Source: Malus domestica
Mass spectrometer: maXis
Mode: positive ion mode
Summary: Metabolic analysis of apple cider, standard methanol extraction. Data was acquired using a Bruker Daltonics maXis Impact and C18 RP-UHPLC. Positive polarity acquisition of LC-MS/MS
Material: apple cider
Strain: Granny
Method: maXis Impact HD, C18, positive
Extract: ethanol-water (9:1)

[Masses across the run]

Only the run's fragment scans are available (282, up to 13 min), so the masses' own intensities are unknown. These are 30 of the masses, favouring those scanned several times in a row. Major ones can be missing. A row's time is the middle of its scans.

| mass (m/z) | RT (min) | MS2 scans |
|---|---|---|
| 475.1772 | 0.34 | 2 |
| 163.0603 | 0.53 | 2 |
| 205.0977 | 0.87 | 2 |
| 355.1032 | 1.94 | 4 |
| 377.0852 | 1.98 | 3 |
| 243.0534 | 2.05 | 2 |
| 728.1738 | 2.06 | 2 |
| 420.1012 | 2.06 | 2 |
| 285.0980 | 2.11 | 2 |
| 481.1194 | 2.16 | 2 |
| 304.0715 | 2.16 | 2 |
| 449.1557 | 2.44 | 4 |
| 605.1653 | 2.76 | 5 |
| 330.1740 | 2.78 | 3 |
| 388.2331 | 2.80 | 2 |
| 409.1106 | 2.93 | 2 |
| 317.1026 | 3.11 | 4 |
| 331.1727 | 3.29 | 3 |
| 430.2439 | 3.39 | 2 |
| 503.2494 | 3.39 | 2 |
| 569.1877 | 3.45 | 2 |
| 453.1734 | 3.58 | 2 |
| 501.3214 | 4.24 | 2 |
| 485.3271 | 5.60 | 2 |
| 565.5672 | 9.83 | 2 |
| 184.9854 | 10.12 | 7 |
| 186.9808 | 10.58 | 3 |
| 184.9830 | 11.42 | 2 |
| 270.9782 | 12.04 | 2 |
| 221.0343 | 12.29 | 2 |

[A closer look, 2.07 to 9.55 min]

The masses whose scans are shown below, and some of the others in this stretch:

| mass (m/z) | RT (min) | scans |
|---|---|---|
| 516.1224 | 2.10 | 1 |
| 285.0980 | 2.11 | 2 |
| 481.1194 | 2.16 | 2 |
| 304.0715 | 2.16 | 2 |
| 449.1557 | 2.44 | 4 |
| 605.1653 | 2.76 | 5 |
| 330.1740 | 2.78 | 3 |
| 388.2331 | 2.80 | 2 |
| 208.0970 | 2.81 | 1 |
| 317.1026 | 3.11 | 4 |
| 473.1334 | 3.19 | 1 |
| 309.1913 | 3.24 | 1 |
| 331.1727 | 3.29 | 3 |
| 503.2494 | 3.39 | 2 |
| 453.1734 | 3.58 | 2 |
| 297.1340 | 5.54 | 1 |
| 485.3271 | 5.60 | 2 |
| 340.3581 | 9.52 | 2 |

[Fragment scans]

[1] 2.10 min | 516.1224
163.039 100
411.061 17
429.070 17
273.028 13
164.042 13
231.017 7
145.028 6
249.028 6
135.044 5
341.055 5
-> Formula only (level 4): C16H23F2N5O10S, [M+H]+.
Peak assignments:
145.028 C9H5O2+
429.070 C12H18FN4O10S+ (loss of C4H6FN)

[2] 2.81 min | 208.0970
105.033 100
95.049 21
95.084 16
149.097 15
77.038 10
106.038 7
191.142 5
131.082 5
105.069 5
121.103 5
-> Composition C11H14NO3+; not identified further.
Peak assignments:
77.038 C6H5+
95.049 C6H7O+
105.033 C7H5O+
105.069 C8H9+

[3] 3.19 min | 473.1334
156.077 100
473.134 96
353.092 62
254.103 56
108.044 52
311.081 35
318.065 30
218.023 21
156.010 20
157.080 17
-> Likely formula C18H24N4O9S ([M+H]+, ion C18H25N4O9S+). Likely class: Benzene and substituted derivatives.
Peak assignments:
108.044 C6H6NO+
156.010 C6H6NO2S+
156.077 C6H10N3O2+
318.065 C15H14N2O4S+•
353.092 C16H19NO6S+•
473.134 C18H25N4O9S+ precursor
Possible structures for C18H24N4O9S [M+H]+ (probability):
0.18 COc1cc(NS(=O)(=O)c2ccc(NC3OC(CO)C(O)C(O)C3O)cc2)nc(OC)n1 (in silico)
0.82 none of these

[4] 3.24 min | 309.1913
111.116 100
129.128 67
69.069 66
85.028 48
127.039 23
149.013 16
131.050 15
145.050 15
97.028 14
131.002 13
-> Likely formula C14H28O7 ([M+H]+, ion C14H29O7+). Likely class: Fatty Acyls.
Peak assignments:
69.069 C5H9+
85.028 C4H5O2+
97.028 C5H5O2+
111.116 C8H15+
127.039 C6H7O3+
129.128 C8H17O+
145.050 C6H9O4+

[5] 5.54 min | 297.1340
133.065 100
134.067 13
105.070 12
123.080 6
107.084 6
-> Likely formula C15H20O6 ([M+H]+, ion C15H21O6+).
Peak assignments:
105.070 C8H9+
123.080 C8H11O+
133.065 C9H9O+

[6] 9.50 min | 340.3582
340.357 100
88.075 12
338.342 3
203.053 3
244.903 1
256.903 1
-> Composition C22H46NO+; not identified further.
Peak assignments:
88.075 C4H10NO+
340.357 C22H46NO+ precursor
Possible structures for C22H45NO [M+H]+ (probability):
0.19 Docosanamide, CCCCCCCCCCCCCCCCCCCCCC(N)=O
0.05 4-octadecylmorpholine, CCCCCCCCCCCCCCCCCCN1CCOCC1
0.03 4-(16-methylheptadecyl)morpholine, CC(C)CCCCCCCCCCCCCCCN1CCOCC1
0.73 none of these

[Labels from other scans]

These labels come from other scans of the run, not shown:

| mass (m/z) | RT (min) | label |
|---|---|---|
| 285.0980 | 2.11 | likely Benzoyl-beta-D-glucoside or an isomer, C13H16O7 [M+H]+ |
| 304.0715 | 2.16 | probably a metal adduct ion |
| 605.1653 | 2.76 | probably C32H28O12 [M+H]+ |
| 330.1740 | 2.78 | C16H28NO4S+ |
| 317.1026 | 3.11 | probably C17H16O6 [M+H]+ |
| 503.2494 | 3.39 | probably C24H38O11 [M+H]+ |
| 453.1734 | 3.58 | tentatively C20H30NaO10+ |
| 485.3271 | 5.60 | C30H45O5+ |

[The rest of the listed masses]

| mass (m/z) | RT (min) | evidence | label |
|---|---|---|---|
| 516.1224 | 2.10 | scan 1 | probably C16H23F2N5O10S [M+H]+ |
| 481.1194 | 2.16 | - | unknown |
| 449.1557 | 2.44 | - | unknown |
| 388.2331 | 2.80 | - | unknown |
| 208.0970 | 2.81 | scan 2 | C11H14NO3+ |
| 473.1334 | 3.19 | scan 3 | probably C18H24N4O9S [M+H]+ |
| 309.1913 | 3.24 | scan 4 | probably C14H28O7 [M+H]+ |
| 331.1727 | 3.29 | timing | probably [M+Na]+ of the molecule that gives 309.1913 (C14H28O7) |
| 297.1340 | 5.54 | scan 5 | probably C15H20O6 [M+H]+ |
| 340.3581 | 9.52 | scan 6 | C22H46NO+ |

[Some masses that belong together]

- At 3.24 min, 2 masses probably come from one molecule, C14H28O7: 309.1913 [M+H]+ and 331.1727 [M+Na]+.